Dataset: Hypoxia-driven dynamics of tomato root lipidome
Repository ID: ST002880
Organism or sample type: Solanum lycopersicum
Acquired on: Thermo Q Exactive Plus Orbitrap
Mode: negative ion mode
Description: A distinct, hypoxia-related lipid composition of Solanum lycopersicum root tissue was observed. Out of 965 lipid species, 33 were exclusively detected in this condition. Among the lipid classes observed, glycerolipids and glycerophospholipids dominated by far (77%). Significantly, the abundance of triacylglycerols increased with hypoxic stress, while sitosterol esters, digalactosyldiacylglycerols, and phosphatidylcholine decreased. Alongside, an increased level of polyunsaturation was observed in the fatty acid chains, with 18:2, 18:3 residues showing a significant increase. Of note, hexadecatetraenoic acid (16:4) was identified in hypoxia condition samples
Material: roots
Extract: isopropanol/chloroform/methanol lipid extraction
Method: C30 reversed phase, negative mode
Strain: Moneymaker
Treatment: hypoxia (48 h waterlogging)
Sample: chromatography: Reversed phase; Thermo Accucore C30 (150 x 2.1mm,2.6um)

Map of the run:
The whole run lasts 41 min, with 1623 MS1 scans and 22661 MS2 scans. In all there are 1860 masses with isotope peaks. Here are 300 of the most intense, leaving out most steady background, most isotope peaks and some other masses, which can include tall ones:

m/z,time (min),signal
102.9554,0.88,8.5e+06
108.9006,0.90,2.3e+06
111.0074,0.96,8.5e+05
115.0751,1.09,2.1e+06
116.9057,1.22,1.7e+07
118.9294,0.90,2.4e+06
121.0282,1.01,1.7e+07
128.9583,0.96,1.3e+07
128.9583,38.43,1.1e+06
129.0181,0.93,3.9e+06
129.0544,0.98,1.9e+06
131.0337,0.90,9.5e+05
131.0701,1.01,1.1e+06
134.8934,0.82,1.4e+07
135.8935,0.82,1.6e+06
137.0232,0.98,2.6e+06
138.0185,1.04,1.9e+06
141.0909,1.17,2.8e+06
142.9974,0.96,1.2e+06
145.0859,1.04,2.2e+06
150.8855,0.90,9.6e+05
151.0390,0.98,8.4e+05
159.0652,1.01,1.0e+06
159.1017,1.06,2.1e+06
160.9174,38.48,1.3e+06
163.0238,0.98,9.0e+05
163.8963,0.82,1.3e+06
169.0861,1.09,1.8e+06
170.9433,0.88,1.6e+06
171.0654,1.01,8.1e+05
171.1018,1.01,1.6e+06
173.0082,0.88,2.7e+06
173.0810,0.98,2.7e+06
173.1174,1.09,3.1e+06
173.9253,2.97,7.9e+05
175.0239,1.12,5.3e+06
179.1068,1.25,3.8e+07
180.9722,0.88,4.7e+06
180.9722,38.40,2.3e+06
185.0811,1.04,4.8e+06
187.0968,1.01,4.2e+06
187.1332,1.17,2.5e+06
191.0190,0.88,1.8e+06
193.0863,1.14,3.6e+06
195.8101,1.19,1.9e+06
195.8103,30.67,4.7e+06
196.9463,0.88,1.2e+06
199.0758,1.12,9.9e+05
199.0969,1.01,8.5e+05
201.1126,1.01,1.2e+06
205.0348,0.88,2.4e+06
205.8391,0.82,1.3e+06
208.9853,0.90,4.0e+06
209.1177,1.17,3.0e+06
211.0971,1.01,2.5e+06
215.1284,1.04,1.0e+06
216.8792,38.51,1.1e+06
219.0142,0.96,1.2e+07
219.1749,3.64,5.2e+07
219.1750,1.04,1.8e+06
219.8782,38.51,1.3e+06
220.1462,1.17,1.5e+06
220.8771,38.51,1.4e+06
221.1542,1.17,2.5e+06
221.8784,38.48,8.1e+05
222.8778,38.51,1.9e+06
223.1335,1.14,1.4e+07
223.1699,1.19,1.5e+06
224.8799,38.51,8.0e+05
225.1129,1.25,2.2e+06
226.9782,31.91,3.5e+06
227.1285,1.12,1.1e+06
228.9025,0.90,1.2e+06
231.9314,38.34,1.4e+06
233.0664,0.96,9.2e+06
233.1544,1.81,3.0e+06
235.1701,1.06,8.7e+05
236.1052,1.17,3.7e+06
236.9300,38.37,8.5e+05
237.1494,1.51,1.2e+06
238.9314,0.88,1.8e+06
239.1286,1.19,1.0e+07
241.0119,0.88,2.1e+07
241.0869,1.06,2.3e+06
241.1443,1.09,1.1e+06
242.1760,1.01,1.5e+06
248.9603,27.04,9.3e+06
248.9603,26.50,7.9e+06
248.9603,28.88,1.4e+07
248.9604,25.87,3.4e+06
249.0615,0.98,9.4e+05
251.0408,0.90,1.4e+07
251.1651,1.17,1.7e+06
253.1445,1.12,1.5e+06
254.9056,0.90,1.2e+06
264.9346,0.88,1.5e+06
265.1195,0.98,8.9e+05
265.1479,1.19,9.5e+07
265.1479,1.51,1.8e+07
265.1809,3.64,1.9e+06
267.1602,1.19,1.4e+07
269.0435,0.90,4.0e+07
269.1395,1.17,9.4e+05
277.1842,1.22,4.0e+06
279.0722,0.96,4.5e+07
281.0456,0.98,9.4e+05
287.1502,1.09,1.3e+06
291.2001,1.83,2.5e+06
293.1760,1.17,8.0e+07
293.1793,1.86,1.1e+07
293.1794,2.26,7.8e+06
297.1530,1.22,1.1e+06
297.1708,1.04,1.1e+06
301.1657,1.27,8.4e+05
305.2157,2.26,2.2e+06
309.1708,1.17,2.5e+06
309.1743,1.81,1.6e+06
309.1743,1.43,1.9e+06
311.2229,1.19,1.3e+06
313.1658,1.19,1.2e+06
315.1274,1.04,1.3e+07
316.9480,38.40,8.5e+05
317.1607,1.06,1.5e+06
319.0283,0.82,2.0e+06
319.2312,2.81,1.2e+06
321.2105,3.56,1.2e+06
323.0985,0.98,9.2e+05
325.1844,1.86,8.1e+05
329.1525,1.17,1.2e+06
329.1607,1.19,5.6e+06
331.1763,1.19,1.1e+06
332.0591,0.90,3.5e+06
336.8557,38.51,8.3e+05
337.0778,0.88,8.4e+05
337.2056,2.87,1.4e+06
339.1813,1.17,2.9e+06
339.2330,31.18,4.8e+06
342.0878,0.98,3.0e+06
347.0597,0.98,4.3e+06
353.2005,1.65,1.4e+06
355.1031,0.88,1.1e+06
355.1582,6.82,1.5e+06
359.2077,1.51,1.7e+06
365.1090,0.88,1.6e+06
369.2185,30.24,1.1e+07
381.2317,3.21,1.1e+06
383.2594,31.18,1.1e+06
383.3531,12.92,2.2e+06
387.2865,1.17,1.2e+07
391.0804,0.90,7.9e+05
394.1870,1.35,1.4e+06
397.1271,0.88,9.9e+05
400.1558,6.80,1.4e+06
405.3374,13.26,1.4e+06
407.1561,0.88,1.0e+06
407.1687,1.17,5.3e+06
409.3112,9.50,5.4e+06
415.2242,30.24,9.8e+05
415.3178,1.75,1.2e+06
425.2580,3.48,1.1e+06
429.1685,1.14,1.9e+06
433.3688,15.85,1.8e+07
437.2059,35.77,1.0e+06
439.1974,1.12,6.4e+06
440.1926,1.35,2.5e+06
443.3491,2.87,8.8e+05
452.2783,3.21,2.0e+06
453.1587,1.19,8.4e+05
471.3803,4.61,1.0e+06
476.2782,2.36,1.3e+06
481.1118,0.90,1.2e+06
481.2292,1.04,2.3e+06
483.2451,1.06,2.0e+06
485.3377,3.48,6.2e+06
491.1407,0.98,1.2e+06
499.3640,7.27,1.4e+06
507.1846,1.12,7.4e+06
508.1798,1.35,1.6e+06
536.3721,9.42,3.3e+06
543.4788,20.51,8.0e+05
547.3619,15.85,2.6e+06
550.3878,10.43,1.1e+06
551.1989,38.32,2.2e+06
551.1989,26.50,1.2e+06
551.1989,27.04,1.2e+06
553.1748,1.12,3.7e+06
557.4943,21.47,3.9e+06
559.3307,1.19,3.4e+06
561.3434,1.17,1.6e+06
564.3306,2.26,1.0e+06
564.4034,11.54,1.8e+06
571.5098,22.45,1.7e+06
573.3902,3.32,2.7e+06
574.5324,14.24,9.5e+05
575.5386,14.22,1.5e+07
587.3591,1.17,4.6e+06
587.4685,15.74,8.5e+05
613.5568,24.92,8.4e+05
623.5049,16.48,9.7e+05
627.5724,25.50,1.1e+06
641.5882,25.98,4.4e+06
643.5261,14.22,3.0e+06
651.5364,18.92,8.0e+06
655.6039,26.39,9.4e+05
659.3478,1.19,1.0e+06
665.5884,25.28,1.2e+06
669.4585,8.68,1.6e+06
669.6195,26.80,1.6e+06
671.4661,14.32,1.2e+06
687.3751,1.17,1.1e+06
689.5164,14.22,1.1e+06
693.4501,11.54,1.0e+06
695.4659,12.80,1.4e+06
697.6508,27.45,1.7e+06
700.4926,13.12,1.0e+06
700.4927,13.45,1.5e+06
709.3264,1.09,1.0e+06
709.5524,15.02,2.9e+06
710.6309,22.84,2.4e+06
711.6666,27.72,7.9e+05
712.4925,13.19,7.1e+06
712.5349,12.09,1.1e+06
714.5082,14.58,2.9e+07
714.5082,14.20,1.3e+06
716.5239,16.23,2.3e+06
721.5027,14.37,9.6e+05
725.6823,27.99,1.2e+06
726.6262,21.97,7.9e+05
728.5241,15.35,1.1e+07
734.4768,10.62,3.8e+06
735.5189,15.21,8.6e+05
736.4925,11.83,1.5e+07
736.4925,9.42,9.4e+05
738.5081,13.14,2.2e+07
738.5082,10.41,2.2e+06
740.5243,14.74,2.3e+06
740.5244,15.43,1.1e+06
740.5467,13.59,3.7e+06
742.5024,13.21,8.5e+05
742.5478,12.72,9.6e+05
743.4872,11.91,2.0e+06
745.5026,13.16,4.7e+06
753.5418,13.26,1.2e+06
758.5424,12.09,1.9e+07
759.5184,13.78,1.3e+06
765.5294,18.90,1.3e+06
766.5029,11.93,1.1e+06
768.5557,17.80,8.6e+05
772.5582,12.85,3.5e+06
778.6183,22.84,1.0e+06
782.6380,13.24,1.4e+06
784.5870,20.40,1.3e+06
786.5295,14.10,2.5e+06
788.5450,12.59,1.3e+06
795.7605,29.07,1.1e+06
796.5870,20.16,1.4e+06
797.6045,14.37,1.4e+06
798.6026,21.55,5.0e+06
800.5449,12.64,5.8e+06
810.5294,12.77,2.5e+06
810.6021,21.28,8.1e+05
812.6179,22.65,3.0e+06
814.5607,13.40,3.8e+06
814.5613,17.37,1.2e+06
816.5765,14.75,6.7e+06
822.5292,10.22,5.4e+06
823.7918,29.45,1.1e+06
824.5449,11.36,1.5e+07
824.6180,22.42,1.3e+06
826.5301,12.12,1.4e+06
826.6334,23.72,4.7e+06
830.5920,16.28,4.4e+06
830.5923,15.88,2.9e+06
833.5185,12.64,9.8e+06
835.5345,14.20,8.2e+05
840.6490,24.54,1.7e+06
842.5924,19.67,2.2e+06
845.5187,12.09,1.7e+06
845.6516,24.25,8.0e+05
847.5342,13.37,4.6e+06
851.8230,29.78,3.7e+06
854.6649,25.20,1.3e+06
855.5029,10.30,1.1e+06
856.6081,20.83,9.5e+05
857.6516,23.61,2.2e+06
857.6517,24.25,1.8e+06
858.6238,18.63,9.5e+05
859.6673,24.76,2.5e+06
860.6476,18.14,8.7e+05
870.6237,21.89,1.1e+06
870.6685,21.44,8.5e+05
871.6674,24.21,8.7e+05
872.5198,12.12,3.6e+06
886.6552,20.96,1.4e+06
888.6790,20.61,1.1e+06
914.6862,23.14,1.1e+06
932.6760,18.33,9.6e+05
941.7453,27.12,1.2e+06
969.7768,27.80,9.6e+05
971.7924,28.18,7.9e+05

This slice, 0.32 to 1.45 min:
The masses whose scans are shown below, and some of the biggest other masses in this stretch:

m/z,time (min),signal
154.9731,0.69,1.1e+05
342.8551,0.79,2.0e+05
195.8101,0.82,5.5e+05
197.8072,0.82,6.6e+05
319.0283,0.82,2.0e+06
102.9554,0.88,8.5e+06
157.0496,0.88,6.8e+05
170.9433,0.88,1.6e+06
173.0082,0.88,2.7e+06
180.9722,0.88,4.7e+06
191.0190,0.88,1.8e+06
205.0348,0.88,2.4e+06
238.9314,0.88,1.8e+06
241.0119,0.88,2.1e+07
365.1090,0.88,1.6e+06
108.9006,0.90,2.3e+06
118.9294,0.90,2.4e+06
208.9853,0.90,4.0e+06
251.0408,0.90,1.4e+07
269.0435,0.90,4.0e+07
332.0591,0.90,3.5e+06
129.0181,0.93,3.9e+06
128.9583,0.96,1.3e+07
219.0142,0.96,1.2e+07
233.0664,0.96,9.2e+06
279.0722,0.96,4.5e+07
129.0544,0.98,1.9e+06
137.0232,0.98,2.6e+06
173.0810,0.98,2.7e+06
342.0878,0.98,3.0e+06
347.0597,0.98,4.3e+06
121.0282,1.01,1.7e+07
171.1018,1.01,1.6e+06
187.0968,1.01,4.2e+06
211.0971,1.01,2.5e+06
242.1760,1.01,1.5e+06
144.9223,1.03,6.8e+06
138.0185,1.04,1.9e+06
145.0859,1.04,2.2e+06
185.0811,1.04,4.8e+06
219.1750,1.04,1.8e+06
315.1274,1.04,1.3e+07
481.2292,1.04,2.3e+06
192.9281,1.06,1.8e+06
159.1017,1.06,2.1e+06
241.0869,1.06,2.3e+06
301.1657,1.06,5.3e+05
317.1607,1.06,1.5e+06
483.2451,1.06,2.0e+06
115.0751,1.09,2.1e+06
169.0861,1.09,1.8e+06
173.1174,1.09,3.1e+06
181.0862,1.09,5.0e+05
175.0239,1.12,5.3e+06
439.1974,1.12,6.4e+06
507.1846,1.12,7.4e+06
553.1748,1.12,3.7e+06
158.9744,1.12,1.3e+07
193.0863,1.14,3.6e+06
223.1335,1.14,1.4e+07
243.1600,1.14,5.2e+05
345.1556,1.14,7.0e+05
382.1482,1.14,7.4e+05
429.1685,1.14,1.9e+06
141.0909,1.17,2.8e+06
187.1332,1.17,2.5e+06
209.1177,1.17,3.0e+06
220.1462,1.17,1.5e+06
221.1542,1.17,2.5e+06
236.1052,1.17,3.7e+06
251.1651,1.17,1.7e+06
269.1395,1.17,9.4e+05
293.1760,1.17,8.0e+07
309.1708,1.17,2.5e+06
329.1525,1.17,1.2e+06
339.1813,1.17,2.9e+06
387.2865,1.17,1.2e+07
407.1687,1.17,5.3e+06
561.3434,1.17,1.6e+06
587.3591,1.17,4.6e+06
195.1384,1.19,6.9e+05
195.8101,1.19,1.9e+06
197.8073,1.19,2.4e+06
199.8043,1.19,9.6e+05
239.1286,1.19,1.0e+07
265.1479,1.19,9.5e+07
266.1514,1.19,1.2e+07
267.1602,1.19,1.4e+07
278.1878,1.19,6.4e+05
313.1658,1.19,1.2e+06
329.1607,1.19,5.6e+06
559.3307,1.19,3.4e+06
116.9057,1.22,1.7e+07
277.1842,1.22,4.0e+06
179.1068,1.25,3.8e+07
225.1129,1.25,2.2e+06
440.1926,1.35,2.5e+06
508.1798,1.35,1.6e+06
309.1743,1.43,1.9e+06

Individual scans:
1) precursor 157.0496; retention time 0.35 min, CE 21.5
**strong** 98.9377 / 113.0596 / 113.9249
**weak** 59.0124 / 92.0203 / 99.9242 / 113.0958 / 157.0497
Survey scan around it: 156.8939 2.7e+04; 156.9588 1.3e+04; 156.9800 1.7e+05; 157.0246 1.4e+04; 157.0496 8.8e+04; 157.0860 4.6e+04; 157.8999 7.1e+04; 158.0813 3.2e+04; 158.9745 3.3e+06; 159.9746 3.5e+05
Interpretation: Reads as inorganic or metal-containing ion. The spectrum may be mixed.

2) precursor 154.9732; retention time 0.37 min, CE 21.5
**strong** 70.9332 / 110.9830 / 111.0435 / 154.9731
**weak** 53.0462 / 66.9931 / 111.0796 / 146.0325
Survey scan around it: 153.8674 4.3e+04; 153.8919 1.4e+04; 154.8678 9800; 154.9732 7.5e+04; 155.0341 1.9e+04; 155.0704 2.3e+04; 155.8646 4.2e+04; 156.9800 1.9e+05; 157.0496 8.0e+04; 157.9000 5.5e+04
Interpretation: Reads as inorganic or metal-containing ion.

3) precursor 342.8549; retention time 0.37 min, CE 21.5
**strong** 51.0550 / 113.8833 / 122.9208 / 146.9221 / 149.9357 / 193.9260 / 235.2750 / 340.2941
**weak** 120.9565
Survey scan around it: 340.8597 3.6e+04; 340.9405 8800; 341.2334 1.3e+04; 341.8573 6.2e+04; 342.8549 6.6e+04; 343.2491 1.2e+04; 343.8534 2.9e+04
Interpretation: Reads as inorganic or metal-containing ion. This scan alone may not settle the call.

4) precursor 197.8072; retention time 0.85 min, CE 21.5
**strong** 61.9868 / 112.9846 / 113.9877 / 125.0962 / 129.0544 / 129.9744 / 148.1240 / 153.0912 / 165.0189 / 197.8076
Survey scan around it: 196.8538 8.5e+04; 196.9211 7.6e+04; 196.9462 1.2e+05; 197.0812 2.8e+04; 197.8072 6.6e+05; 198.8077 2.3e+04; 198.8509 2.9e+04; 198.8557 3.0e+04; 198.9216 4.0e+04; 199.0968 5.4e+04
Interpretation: Reads as inorganic or metal-containing ion.

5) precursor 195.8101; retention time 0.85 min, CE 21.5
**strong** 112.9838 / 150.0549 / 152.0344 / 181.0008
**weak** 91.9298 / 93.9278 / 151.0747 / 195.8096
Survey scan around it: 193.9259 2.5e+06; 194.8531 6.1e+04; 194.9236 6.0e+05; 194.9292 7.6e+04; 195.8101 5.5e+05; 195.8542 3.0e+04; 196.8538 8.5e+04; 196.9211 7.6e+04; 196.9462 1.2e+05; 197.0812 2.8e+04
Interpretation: Reads as inorganic or metal-containing ion. This scan alone may not settle the call.

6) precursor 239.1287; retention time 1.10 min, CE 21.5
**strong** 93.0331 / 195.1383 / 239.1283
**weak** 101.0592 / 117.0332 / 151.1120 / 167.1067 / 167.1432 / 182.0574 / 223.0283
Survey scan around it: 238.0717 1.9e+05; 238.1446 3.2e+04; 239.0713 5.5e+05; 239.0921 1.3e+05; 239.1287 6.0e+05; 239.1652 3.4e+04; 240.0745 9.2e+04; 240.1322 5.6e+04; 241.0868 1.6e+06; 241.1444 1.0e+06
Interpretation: Ion C13H19O4-, likely [M-H]- of C13H20O4; structure open. This scan alone may not settle the call. The spectrum may be mixed.
Annotated peaks: 151.1120: C10H15O- loss of C3H4O3; 167.1067: C10H15O2- loss of C3H4O2; 167.1432: C11H19O- loss of C2O3; 182.0574: C9H10O4-•; 195.1383: C12H19O2- loss of CO2; 239.1283: C13H19O4- precursor

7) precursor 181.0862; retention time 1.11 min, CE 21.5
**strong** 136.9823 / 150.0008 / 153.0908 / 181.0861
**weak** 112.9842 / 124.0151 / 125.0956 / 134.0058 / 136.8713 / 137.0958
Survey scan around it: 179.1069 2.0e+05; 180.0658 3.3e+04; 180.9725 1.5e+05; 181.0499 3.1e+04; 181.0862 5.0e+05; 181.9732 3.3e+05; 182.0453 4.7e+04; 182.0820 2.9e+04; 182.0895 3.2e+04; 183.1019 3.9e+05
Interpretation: Losses from the precursor: CO to 153.0908, CO2 to 137.0958.

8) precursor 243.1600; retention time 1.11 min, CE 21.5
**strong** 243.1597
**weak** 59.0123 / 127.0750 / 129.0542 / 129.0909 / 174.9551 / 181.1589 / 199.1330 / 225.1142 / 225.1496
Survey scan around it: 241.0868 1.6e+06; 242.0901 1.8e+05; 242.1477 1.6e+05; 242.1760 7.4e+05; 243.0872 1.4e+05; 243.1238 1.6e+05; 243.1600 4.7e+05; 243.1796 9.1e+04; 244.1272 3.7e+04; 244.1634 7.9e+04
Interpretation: Ion formula C13H23O4-; adduct and structure open.

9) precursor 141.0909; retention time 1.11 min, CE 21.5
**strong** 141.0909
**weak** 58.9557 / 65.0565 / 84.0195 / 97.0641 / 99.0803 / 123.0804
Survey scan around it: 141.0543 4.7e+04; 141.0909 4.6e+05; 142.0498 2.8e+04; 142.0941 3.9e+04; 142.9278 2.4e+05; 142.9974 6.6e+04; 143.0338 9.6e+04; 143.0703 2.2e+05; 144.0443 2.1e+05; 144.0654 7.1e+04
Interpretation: Losses from the precursor: H2O to 123.0804, C2H2O to 99.0803.

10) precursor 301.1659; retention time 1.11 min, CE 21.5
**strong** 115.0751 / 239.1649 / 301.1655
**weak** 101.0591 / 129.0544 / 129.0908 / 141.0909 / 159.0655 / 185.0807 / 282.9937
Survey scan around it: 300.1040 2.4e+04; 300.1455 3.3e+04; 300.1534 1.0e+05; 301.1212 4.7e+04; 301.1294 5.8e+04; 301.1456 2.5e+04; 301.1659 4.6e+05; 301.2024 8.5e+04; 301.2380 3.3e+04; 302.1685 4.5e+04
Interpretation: Ion formula probably C15H25O6-.

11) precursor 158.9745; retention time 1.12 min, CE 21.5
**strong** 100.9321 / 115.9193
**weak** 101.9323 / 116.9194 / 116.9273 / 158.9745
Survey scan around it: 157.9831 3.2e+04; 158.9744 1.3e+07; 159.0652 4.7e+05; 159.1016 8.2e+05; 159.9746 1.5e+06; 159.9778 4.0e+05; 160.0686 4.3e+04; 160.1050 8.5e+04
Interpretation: Reads as inorganic or metal-containing ion.

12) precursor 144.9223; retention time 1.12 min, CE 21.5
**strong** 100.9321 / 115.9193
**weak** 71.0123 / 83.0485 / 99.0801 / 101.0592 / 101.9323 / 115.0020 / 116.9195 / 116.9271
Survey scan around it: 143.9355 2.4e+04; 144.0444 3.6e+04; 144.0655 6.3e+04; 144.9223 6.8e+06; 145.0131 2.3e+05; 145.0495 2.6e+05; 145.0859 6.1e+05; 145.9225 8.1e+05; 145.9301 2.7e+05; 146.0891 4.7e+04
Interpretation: Reads as inorganic or metal-containing ion.

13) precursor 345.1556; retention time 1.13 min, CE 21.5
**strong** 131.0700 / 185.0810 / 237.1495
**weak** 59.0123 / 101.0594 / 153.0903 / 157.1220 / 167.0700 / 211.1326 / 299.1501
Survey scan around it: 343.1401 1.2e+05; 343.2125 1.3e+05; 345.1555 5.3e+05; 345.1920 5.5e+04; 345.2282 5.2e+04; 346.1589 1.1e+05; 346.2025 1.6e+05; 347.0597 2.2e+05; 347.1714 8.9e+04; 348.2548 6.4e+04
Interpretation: Ion formula probably C16H25O8-.
Annotated peaks: 185.0810: C9H13O4- loss of C7H12O4; 237.1495: C14H21O3- loss of C2H4O5; 299.1501: C15H23O6- loss of CH2O2

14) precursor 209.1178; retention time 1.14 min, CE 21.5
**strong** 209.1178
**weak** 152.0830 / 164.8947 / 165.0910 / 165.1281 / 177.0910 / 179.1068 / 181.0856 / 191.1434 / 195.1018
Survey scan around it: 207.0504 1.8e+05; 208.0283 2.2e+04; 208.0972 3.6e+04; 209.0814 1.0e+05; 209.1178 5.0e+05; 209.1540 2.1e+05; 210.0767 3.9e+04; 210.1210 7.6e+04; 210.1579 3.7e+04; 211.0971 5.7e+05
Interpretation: Losses from the precursor: C2H4 to 181.0856, CH2O to 179.1068, CH4O to 177.0910, CO2 to 165.1281.

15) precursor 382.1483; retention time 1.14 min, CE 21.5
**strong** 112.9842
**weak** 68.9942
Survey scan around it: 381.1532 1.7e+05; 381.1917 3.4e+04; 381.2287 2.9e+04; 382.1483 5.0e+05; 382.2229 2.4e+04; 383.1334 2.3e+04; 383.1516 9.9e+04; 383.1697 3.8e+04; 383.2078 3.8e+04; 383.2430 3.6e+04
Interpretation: Ion formula probably C16H25NNaO8-. This ion alone may not settle the call.

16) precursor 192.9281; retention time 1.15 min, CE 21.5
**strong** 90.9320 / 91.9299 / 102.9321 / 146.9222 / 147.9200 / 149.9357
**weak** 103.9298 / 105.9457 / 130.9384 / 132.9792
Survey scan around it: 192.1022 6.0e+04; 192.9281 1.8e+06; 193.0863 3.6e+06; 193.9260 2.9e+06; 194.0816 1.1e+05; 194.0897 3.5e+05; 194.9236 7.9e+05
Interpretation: Reads as inorganic or metal-containing ion. The spectrum may be mixed.

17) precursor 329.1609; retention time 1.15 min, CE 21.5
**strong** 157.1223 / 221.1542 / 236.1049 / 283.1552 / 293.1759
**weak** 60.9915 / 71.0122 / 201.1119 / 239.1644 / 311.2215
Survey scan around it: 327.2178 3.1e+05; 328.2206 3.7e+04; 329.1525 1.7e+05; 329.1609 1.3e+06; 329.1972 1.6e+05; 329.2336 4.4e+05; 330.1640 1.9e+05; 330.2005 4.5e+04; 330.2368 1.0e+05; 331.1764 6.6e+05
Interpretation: Ion formula probably C16H25O7-. This scan alone may not settle the call.

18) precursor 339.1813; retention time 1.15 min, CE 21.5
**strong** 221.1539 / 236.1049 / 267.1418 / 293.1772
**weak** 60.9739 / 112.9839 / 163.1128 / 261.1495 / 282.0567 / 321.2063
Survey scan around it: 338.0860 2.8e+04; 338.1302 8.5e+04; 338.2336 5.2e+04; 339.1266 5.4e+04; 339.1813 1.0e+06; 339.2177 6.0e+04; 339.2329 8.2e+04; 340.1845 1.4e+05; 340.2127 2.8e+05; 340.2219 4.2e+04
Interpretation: Ion formula C18H27O6-; adduct and structure open.

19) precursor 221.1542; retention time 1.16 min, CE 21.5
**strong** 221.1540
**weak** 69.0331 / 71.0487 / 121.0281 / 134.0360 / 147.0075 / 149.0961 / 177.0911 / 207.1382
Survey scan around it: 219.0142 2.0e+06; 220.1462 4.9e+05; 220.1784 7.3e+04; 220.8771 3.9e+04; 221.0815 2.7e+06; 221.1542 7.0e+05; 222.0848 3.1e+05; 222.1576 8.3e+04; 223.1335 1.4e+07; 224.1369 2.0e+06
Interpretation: Comes out with scan 18, whose fragments include this mass, so it may be a piece formed before the scan. From this scan alone: Ion formula probably C14H21O2-. This scan alone may not settle the call. The spectrum may be mixed.

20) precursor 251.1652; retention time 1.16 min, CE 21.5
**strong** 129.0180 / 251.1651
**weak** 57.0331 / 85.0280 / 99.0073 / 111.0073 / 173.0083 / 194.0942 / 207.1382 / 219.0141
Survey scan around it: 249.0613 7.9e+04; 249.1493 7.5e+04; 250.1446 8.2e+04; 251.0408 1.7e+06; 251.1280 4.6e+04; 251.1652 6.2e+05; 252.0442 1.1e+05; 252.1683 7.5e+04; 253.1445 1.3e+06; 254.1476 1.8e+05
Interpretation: Ion formula probably C15H23O3-. The spectrum may be mixed.

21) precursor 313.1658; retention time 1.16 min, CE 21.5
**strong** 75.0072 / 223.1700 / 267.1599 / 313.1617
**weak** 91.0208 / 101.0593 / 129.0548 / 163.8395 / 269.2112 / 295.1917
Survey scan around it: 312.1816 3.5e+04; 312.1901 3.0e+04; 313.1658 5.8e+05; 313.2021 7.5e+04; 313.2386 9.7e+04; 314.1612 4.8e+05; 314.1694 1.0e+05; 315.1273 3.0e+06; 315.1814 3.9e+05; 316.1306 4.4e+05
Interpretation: Ion formula probably C16H25O6-.
Annotated peaks: 223.1700: C14H23O2- loss of C2H2O4; 267.1599: C15H23O4- loss of CH2O2

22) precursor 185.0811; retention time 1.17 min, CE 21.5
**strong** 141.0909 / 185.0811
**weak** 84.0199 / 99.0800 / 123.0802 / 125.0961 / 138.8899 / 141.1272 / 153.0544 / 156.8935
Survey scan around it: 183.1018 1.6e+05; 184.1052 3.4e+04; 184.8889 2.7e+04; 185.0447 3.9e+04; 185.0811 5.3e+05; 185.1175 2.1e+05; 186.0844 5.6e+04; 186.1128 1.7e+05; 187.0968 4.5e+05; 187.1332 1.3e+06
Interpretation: Ion C9H13O4-, likely [M-H]- of C9H14O4; structure open.

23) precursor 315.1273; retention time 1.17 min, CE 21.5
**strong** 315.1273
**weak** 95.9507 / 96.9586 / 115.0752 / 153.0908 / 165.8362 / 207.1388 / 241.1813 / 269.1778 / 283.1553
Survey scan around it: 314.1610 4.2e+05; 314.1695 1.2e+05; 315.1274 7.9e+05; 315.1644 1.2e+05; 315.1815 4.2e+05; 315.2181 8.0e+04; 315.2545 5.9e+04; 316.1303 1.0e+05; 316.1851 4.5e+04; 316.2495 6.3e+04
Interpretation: Ion C15H23O5S-, likely [M-H]- of C15H24O5S; structure open.

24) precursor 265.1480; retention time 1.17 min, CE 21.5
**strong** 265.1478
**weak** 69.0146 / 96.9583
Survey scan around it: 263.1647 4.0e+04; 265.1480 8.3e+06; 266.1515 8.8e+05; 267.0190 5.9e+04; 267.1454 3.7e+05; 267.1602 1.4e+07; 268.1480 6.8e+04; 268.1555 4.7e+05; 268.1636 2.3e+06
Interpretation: Ion formula C12H25O4S-; adduct and structure open. This scan alone may not settle the call.

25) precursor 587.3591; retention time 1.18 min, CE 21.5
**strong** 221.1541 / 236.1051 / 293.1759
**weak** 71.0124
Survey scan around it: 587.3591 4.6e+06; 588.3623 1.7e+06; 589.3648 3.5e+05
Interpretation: Appears at about the same time as scan 18, and the two masses fit one molecule, C17H26O4, as [M+HCOO]- there and [2M-H]- here. The ion is then C34H51O8-.
Annotated peaks: 221.1541: C14H21O2-; 236.1051: C13H16O4-•; 293.1759: C17H25O4-

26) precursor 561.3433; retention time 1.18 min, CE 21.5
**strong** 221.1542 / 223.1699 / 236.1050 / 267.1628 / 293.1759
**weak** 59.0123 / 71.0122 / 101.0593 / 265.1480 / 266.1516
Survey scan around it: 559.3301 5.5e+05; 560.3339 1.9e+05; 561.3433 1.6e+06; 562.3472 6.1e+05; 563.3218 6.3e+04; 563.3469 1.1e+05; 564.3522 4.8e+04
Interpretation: Ion formula probably C32H49O8-.
Annotated peaks: 221.1542: C14H21O2-; 223.1699: C14H23O2-; 236.1050: C13H16O4-•; 293.1759: C17H25O4-

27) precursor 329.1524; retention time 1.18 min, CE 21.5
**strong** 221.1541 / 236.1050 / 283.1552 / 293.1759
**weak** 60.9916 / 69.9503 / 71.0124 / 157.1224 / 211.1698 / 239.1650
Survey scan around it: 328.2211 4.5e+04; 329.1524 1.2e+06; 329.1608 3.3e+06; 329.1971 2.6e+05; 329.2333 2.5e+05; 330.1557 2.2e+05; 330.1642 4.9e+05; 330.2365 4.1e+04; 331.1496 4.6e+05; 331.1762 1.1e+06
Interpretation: Elutes with scan 18, and the two masses fit one molecule, C17H26O4, as [M+HCOO]- there and [M+Cl]- here. The ion is then C17H26ClO4-.
Annotated peaks: 157.1224: C9H17O2- loss of C8H9ClO2; 211.1698: C13H23O2- loss of C4H3ClO2; 221.1541: C14H21O2- loss of C3H5ClO2; 239.1650: C14H23O3- loss of C3H3ClO; 293.1759: C17H25O4- loss of HCl

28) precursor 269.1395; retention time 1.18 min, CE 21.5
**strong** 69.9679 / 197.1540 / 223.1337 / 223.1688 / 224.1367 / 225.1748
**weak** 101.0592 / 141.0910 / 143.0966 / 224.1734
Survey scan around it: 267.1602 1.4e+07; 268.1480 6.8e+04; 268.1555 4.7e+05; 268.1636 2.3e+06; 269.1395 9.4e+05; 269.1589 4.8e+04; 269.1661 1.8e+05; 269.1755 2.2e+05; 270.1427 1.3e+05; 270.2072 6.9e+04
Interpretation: Ion formula C14H21O5-; adduct and structure open.

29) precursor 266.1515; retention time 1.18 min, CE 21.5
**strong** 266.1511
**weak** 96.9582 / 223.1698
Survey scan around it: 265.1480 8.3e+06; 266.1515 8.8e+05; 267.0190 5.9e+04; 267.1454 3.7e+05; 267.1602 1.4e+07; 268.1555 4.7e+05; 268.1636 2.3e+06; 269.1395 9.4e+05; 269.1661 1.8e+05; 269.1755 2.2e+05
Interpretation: Ion formula C12H25O4S-; adduct and structure open. The selected precursor is its M+1 isotope peak.

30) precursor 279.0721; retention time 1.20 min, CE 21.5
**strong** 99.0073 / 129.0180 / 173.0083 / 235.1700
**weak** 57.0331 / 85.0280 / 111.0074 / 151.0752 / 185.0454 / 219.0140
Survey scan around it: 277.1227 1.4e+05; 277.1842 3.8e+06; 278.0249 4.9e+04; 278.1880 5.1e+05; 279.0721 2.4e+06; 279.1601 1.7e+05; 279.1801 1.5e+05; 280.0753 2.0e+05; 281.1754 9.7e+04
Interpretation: Ion formula C10H15O9-; adduct and structure open.

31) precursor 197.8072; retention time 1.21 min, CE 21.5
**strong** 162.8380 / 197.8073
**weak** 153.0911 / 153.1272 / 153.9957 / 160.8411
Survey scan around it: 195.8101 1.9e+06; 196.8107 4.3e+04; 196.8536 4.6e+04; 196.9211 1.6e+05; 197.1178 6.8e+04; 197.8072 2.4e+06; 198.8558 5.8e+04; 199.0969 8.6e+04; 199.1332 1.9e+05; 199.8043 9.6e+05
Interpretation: Reads as inorganic or metal-containing ion. This scan alone may not settle the call.

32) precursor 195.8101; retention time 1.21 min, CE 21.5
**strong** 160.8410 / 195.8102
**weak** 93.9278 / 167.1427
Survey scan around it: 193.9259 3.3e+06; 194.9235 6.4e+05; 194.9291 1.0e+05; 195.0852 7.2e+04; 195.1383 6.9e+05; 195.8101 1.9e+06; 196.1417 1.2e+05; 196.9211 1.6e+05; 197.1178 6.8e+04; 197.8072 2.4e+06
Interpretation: Reads as inorganic or metal-containing ion.

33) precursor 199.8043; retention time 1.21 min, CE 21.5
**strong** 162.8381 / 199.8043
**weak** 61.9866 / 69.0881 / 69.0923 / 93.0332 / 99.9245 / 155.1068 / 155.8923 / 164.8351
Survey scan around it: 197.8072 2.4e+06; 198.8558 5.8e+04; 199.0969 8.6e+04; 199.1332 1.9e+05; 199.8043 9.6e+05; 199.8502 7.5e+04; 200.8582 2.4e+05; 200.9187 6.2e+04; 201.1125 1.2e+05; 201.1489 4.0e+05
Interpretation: Reads as inorganic or metal-containing ion. This scan alone may not settle the call.

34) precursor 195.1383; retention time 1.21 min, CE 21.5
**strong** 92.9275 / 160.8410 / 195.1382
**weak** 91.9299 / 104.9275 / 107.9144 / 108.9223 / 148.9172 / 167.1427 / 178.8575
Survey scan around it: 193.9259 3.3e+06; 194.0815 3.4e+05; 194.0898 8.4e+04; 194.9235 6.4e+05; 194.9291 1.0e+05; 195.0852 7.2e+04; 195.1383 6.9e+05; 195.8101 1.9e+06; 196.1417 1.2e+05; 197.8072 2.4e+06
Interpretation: Reads as inorganic or metal-containing ion. The spectrum may be mixed.

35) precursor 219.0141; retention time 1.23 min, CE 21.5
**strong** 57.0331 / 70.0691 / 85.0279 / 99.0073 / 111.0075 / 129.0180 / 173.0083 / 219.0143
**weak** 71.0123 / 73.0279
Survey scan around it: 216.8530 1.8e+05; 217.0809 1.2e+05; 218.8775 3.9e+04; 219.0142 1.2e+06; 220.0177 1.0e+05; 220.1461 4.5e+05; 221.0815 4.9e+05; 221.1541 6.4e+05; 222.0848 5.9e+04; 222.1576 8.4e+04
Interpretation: Ion formula probably C7H7O8-.

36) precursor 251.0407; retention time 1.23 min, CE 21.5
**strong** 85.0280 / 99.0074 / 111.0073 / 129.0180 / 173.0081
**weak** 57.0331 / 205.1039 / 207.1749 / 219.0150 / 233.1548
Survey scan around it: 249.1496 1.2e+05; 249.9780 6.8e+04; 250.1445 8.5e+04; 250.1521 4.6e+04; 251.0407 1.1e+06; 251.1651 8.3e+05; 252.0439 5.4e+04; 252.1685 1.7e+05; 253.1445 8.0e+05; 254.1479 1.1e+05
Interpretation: Ion formula C8H11O9-; adduct and structure open.

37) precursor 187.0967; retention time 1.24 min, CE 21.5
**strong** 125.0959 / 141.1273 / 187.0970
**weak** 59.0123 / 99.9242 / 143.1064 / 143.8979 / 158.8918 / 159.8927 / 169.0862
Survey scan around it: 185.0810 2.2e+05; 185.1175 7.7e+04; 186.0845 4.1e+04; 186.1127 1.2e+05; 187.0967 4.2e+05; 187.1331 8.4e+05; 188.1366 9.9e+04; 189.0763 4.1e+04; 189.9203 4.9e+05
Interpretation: Ion formula C9H15O4-; adduct and structure open. The spectrum may be mixed.

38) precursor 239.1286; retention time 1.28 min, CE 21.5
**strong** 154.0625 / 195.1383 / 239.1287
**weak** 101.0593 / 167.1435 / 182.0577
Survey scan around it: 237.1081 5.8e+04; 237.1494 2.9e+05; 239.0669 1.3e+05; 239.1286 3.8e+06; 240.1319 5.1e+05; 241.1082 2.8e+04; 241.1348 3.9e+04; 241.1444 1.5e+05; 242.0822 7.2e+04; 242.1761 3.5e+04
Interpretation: Ion C13H19O4-, likely [M-H]- of C13H20O4; structure open.
Possible structures for C13H20O4 [M-H]- (probability): CC(C)CC(=O)C1=C(O)C(CC(C)C)OC1=O (0.07); CC(C)(C)C(=O)C1(O)OC(=O)C=C1C(C)(C)C (in silico) (0.07); other (0.86)
Annotated peaks: 195.1383: C12H19O2- loss of CO2; 239.1287: C13H19O4- precursor

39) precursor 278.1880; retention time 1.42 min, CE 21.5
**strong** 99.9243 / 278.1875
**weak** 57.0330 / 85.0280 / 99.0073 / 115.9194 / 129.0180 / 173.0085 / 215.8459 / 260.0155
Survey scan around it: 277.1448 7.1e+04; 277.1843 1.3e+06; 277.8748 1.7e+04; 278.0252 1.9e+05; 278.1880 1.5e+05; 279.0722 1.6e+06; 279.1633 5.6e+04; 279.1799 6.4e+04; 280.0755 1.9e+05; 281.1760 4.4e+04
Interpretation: Ion formula probably C14H29O3S-. The selected precursor is its M+1 isotope peak. The spectrum may be mixed.

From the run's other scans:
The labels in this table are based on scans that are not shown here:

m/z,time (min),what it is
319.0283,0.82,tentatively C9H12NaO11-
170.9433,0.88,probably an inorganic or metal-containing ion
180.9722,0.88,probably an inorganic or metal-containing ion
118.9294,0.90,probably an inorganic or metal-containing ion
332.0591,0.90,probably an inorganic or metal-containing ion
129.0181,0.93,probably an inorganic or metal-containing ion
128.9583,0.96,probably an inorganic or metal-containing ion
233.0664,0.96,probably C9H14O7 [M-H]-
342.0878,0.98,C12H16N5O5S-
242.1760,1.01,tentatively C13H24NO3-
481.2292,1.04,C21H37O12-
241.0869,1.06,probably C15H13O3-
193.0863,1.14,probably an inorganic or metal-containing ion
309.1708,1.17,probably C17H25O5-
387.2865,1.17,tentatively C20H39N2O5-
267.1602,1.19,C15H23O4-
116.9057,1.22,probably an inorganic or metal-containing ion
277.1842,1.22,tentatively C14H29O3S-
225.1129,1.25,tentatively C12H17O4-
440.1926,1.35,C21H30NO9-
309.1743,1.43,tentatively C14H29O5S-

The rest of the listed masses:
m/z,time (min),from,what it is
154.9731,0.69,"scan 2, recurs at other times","probably an inorganic or metal-containing ion (perhaps background, or a peak's tail)"
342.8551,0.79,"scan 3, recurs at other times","probably an inorganic or metal-containing ion (perhaps background, or a peak's tail)"
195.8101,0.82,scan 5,probably an inorganic or metal-containing ion
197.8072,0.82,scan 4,probably an inorganic or metal-containing ion
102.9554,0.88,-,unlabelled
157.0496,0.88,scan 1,probably an inorganic or metal-containing ion
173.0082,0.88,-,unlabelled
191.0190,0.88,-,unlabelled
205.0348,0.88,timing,probably [M-H]- of the molecule that gives 251.0408 (C7H10O7)
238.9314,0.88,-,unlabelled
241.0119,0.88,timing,probably [M+Cl]- of the molecule that gives 251.0408 (C7H10O7)
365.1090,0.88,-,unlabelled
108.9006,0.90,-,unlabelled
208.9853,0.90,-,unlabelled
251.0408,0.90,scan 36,"probably C8H11O9-, which with 205.0348 and 241.0119 fits [M+HCOO]- of C7H10O7"
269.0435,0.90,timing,probably [M+Cl]- of the molecule that gives 233.0664 (C9H14O7)
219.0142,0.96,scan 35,tentatively C7H7O8-
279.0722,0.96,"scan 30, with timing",probably [M+HCOO]- of the molecule that gives 233.0664 (C9H14O7)
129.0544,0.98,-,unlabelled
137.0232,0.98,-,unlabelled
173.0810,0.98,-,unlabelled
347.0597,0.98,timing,probably [M+CF3COO]- of the molecule that gives 233.0664 (C9H14O7)
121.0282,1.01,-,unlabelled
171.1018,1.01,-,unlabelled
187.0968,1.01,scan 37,probably C9H15O4- (the spectrum may be mixed)
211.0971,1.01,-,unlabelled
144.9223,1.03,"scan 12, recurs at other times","probably an inorganic or metal-containing ion (perhaps background, or a peak's tail)"
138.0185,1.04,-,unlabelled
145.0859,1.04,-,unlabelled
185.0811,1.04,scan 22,probably C9H14O4 [M-H]-
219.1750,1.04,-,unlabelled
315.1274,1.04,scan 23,probably C15H24O5S [M-H]-
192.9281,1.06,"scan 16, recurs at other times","probably an inorganic or metal-containing ion (perhaps background, or a peak's tail)"
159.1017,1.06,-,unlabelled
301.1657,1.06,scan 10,tentatively C15H25O6-
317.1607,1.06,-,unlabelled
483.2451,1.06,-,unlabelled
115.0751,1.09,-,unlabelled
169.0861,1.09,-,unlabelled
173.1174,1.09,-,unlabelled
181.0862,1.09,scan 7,unlabelled
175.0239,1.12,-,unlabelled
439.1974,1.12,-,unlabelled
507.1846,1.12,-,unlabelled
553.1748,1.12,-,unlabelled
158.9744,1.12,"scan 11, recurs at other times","probably an inorganic or metal-containing ion (perhaps background, or a peak's tail)"
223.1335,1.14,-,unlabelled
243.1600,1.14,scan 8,probably C13H23O4-
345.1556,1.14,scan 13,tentatively C16H25O8-
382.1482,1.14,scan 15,tentatively C16H25NNaO8-
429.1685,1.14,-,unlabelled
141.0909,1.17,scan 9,unlabelled
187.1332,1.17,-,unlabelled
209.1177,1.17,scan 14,unlabelled
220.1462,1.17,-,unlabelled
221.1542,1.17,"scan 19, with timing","C14H21O2-, probably an in-source fragment of the molecule that gives 561.3434 (tentatively C32H49O8-)"
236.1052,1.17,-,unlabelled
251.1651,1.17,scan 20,tentatively C15H23O3- (the spectrum may be mixed)
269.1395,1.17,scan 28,probably C14H21O5-
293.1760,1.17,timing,probably [M-H]- of the molecule that gives 329.1525 (C17H26O4)
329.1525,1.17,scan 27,probably C17H26O4 [M+Cl]- (the spectrum may be mixed)
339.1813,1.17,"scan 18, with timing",probably [M+HCOO]- of the molecule that gives 329.1525 (C17H26O4)
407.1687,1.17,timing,probably [M+CF3COO]- of the molecule that gives 329.1525 (C17H26O4)
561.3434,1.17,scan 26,tentatively C32H49O8-
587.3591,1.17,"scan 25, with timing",probably [2M-H]- of the molecule that gives 329.1525 (C17H26O4)
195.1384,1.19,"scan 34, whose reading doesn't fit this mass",unlabelled
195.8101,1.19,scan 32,probably an inorganic or metal-containing ion
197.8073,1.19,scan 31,probably an inorganic or metal-containing ion
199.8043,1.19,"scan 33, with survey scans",probably an isotope peak of 197.8073
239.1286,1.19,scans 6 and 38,probably C13H20O4 [M-H]- (the spectrum may be mixed)
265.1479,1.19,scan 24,probably C12H25O4S-
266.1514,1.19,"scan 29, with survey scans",probably an isotope peak of 265.1479
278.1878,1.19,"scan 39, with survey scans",probably an isotope peak of 277.1842
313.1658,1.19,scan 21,tentatively C16H25O6-
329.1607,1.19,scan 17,tentatively C16H25O7-
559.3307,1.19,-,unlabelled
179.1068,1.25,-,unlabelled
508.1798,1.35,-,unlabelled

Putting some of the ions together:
- At 0.90 min, 3 masses probably come from one molecule, C7H10O7: 251.0408 [M+HCOO]-, 205.0348 [M-H]- and 241.0119 [M+Cl]-.
- At 0.96 min, 4 masses probably come from one molecule, C9H14O7: 233.0664 [M-H]-, 279.0722 [M+HCOO]-, 269.0435 [M+Cl]- and 347.0597 [M+CF3COO]-.
- At 1.17 min, 5 masses probably come from one molecule, C17H26O4: 329.1525 [M+Cl]-, 293.1760 [M-H]-, 339.1813 [M+HCOO]-, 407.1687 [M+CF3COO]- and 587.3591 [2M-H]-.